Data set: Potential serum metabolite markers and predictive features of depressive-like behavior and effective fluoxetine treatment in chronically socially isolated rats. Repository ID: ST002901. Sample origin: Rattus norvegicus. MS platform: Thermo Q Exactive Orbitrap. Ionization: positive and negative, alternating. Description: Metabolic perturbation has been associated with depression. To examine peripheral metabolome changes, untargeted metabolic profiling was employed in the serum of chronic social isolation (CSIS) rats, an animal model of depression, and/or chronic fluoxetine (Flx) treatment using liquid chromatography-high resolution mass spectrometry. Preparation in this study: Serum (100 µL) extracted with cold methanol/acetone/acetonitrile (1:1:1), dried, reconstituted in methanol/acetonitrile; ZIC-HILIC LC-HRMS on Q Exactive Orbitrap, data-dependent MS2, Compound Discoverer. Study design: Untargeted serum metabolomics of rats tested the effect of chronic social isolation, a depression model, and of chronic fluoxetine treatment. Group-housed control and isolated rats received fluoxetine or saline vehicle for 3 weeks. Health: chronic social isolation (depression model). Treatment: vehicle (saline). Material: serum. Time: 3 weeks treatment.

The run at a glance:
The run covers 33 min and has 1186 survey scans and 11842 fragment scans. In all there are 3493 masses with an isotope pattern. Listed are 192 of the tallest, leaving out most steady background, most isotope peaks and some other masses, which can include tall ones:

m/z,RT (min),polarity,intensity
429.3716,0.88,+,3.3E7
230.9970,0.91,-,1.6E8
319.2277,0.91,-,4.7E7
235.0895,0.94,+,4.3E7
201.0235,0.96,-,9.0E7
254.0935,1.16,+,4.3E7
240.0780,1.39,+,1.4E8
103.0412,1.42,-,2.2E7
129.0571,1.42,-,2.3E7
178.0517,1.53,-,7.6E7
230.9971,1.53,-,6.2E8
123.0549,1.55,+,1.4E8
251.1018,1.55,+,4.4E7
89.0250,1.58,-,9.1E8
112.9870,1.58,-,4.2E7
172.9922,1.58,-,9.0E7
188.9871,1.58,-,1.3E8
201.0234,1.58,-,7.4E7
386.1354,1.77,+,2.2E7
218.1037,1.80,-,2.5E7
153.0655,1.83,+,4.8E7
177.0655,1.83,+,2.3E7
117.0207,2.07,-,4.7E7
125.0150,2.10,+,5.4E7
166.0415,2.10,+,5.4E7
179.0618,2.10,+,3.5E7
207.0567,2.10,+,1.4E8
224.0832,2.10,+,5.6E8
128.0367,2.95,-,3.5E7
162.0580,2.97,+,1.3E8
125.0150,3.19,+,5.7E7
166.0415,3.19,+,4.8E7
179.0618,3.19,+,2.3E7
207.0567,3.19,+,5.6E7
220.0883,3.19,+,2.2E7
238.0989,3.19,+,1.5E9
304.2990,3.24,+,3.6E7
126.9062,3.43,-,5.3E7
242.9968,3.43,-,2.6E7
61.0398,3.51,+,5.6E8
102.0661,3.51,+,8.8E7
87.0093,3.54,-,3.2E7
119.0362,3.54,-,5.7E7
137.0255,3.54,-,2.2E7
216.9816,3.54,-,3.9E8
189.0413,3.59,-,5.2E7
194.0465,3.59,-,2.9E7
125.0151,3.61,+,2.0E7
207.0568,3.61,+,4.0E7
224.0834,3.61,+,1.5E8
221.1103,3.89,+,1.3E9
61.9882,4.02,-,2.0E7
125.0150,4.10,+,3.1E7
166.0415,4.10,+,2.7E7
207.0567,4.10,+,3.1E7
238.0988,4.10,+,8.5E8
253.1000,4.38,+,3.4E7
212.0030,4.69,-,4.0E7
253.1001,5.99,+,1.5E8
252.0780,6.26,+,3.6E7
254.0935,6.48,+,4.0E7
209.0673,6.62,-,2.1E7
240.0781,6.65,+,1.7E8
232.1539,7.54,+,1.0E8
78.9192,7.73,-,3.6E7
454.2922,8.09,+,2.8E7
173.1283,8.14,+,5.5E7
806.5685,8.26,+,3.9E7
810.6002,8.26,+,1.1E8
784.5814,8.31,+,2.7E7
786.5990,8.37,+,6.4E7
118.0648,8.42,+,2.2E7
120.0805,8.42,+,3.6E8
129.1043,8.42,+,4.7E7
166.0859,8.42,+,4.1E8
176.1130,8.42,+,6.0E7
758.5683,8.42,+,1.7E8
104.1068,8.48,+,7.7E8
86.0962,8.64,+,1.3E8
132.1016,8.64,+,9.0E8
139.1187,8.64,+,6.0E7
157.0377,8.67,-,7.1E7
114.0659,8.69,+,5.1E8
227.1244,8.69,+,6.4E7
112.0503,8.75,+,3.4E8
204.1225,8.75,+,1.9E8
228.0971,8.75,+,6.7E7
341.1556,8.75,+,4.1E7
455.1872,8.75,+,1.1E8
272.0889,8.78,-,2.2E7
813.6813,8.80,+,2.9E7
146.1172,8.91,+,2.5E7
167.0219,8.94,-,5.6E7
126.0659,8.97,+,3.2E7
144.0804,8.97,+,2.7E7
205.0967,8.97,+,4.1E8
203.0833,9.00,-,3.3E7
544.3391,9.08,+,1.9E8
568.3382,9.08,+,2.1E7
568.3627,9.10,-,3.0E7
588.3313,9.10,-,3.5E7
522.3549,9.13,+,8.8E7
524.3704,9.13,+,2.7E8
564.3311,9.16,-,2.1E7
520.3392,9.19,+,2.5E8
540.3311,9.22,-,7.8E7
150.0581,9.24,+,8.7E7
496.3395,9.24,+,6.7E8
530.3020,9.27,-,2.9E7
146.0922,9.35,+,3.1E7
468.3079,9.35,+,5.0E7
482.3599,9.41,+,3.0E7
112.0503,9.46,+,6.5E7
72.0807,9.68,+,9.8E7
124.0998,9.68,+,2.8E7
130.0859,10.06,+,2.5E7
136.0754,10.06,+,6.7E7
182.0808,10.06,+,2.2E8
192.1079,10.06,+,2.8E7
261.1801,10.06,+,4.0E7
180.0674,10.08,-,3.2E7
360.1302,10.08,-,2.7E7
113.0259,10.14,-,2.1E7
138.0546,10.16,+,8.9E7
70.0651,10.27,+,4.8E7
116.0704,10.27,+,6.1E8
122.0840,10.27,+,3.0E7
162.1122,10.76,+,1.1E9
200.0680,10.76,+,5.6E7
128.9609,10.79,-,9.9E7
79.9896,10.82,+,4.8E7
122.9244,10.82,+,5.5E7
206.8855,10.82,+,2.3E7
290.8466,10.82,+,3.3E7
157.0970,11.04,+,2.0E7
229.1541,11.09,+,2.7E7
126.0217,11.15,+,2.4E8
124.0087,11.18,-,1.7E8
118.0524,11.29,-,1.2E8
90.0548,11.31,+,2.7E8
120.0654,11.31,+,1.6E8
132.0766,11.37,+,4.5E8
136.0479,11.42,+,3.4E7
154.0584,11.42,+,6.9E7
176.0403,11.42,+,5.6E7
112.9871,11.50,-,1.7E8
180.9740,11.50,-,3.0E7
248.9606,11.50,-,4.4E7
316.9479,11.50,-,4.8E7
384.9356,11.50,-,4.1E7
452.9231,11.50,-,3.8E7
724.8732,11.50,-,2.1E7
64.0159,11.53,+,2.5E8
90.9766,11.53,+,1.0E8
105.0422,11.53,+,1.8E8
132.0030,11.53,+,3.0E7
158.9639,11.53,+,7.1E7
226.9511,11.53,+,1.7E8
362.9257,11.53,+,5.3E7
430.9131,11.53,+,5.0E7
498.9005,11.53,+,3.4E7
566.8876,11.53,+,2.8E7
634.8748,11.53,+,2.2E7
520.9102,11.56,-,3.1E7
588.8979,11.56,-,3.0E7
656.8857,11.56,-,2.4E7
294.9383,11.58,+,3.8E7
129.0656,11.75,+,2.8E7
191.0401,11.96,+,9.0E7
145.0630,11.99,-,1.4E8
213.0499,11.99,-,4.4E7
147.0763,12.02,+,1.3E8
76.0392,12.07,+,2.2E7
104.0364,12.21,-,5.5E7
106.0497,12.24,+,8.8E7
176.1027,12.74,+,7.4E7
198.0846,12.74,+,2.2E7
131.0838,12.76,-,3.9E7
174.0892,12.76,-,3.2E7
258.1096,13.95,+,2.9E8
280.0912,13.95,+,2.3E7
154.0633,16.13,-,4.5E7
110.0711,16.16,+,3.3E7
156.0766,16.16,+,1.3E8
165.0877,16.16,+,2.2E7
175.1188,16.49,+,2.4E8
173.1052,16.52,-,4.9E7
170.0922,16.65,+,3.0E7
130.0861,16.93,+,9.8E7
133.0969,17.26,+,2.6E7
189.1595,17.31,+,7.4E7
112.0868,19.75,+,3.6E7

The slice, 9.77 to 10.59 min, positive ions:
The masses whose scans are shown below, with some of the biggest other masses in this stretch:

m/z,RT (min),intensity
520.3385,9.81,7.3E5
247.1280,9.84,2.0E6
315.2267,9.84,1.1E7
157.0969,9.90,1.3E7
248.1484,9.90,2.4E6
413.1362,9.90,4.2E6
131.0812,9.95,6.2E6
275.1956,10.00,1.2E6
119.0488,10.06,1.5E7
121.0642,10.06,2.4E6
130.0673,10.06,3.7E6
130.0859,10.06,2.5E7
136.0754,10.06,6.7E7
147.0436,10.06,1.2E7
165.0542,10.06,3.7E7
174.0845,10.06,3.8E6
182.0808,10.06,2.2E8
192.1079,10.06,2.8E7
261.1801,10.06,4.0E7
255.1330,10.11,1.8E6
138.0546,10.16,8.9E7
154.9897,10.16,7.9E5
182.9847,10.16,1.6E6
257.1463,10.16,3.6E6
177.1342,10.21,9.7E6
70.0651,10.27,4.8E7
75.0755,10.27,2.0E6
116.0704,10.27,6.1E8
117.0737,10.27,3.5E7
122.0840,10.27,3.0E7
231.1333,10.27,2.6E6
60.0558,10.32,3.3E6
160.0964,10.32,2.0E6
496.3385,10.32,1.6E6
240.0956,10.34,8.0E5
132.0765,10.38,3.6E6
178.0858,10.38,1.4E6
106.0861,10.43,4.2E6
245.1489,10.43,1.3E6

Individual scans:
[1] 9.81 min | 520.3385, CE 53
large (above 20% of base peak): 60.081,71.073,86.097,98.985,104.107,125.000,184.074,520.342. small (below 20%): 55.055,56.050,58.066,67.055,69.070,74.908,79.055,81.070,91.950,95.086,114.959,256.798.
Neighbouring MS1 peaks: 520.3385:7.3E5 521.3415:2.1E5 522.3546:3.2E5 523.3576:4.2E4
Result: Assigned product ions: 104.107 C5H14NO+, 98.985 H4O4P+, 86.097 C5H12N+. [M+H]+ of LPC 18:2, C26H50NO7P (rule-based lipid annotation). Double-bond position and branching are not determined.

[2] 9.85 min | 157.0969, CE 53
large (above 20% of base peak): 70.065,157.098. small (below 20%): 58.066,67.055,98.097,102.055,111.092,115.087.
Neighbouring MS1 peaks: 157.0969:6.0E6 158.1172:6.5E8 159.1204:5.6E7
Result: C7H13N2O2+; most likely C7H12N2O2 as [M+H]+. No structure assigned. (p = 0.88). Likely class: Carboxylic acids and derivatives.
Possible structures for C7H12N2O2 [M+H]+ (probability):
- 4-Homoectoine, CC1=NCCCC(C(=O)O)N1 17%
- none of these 83%

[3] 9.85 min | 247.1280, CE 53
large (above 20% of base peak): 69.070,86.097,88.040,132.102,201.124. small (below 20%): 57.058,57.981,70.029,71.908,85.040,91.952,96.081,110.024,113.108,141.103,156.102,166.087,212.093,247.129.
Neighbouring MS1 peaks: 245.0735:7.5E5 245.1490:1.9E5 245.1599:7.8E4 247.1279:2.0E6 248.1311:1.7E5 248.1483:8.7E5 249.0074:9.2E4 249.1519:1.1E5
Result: [M+H]+ of C10H18N2O5. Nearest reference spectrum aspartylleucine, N(C(=O)C(N)CC(=O)O)C(CC(C)C)C(=O)O; the fit is partial, so an isomer is as likely.

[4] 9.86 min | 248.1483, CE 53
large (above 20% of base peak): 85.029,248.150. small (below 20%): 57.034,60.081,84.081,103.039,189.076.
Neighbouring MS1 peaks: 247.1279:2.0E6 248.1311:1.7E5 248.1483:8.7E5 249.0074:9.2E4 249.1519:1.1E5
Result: CAR 4:0;O, C11H21NO5, [M+H]+; acylcarnitine by its class-specific fragments.

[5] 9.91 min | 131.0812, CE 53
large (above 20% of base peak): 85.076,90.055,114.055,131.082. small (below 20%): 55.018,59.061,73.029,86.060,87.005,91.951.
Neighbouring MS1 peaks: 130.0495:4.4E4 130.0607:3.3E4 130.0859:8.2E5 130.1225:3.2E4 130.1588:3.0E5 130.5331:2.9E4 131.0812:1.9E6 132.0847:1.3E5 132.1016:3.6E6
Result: Ion formula C5H11N2O2+; adduct and structure open. (p = 1.00) Likely class: Carboxylic acids and derivatives.

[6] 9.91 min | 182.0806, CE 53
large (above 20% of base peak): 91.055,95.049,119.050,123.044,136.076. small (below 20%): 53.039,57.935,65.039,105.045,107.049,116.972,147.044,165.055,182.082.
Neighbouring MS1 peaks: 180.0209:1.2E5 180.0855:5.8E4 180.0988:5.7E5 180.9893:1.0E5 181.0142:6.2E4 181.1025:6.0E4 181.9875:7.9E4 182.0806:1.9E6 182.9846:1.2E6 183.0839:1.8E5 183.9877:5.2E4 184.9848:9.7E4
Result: Losses: CH2O2 (formic acid (or H2O + CO)) to 136.076, C2H5NO2 (glycine) to 107.049. Marker ions: 136.076 tyrosine immonium, 107.049 hydroxybenzyl, 91.055 benzyl/tropylium. [M+H]+ of Tyrosine (C9H11NO3); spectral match. NC(Cc1ccc(O)cc1)C(=O)O

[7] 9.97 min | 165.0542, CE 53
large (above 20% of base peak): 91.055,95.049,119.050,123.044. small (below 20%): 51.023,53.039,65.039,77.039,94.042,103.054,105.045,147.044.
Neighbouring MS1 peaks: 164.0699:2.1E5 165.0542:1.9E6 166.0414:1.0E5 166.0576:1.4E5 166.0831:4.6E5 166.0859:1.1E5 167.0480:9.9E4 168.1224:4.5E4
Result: Comes out with scan 6, and the two masses fit one molecule, C9H11NO3, as [M+H]+ there and [M+H-NH3]+ here. So this ion is probably C9H9O3+.

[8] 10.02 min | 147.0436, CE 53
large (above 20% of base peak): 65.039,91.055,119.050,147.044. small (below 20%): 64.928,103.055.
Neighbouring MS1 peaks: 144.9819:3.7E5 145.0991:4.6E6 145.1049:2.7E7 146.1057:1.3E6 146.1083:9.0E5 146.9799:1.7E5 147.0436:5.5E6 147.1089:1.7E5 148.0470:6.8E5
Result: Ion formula C9H7O2+; adduct and structure open. (p = 1.00)

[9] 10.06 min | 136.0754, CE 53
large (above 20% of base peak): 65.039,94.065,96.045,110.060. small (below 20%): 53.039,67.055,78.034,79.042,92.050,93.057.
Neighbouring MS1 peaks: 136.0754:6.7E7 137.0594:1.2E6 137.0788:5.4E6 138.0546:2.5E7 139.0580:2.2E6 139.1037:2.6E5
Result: Ion formula C8H10NO+; adduct and structure open. (p = 1.00)

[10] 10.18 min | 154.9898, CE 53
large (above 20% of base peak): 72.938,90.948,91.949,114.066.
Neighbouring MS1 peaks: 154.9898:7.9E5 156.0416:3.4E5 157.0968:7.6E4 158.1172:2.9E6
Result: Likely inorganic or metal-containing ion. (p = 0.65)

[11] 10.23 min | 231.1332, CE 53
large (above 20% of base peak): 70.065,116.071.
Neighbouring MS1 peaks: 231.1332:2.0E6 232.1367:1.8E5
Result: Fragments: 116.071 C5H10NO2+, 70.065 C4H8N+. Ion formula C10H19N2O4+; adduct and structure open. (p = 0.98) Likely class: Carboxylic acids and derivatives.

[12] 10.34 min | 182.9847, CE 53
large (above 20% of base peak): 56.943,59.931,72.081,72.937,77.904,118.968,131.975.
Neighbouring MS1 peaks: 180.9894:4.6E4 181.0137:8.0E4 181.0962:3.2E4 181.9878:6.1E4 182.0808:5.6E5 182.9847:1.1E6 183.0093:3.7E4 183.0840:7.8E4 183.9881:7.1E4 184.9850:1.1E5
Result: Likely inorganic or metal-containing ion. (p = 0.80)

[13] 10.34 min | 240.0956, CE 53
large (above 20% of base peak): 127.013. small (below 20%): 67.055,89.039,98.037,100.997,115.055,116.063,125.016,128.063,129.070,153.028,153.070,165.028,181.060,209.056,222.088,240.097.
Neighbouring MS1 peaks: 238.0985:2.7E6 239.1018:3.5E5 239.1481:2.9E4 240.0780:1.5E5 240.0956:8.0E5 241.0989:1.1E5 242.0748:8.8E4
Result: Ion formula C13H17ClNO+; adduct and structure open. The selected precursor is its M+2 isotope peak.

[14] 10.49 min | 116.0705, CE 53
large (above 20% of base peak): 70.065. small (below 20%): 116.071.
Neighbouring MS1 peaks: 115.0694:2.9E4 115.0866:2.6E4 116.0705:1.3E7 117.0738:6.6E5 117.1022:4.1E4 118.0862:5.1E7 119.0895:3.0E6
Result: Likely Proline, O=C(O)C1CCCN1 (C5H9NO2, [M+H]+). This scan alone may not settle the call. (p = 0.75).
Possible structures for C5H9NO2 [M+H]+ (probability):
- Proline, O=C(O)C1CCCN1 75%
- 2-(prop-1-enylamino)acetic acid, CC=CNCC(=O)O 3%
- none of these 22%

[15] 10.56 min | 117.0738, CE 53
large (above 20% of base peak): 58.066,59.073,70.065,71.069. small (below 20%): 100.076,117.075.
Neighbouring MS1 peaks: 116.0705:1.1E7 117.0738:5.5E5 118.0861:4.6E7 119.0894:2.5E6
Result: Likely Proline, O=C(O)C1CCCN1 (C5H9NO2, [M+H]+). The selected precursor is its M+1 isotope peak. (p = 0.75)

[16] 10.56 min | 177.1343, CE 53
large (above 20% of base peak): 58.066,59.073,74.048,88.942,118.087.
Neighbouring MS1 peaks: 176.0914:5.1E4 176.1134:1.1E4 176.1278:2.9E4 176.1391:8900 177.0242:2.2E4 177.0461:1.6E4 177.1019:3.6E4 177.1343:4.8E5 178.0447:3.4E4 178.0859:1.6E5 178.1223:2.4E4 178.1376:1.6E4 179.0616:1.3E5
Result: Best ion formula, uncertain: C6H17N4O2+. (p = 0.58).
Possible structures for C6H16N4O2 [M+H]+ (probability):
- PAPA NONOate, CCCN(CCCN)[N+]([O-])=NO 35%
- none of these 65%

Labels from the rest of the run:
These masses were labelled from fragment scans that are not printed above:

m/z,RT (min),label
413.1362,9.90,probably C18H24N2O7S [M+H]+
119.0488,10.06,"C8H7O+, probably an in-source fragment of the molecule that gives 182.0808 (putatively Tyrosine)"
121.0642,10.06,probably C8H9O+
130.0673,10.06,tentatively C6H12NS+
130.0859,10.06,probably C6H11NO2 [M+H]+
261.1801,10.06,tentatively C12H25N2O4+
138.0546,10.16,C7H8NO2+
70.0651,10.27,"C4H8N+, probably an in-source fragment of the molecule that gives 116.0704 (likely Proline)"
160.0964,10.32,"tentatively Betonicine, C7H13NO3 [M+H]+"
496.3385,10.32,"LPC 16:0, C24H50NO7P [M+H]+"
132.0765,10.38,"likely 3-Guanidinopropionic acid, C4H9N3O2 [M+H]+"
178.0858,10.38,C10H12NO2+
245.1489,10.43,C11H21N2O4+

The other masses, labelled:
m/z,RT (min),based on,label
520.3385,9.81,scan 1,"LPC 18:2, C26H50NO7P [M+H]+"
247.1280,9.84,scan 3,"tentatively aspartylleucine or an isomer, C10H18N2O5 [M+H]+"
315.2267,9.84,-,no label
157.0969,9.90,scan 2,probably C7H12N2O2 [M+H]+
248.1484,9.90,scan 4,"CAR 4:0;O, C11H21NO5 [M+H]+"
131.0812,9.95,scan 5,C5H11N2O2+
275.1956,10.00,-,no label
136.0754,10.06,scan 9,C8H10NO+
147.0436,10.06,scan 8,C9H7O2+
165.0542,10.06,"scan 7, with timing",probably [M+H-NH3]+ of the molecule that gives 182.0808 (putatively Tyrosine)
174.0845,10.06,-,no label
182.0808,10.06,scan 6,"putatively Tyrosine, C9H11NO3 [M+H]+"
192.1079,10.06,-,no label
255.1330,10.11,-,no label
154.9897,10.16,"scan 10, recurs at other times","probably an inorganic or metal-containing ion (perhaps background, or a peak's tail)"
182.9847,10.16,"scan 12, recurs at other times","probably an inorganic or metal-containing ion (perhaps background, or a peak's tail)"
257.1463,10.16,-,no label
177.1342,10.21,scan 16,tentatively C6H17N4O2+
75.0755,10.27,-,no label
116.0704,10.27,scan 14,"likely Proline, C5H9NO2 [M+H]+"
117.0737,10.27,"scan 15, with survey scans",probably an isotope peak of 116.0704
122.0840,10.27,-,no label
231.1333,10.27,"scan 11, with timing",probably [2M+H]+ of the molecule that gives 116.0704 (likely Proline)
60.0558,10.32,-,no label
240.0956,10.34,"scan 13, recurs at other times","perhaps an isotope peak of C13H17ClNO+ (perhaps background, or a peak's tail)"
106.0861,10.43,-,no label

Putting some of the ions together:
- At 10.06 min, 3 masses probably come from one molecule, putatively Tyrosine (C9H11NO3): 182.0808 [M+H]+, 165.0542 [M+H-NH3]+ and 119.0488 fragment.
- At 10.27 min, 3 masses probably come from one molecule, likely Proline (C5H9NO2): 116.0704 [M+H]+, 231.1333 [2M+H]+ and 70.0651 fragment.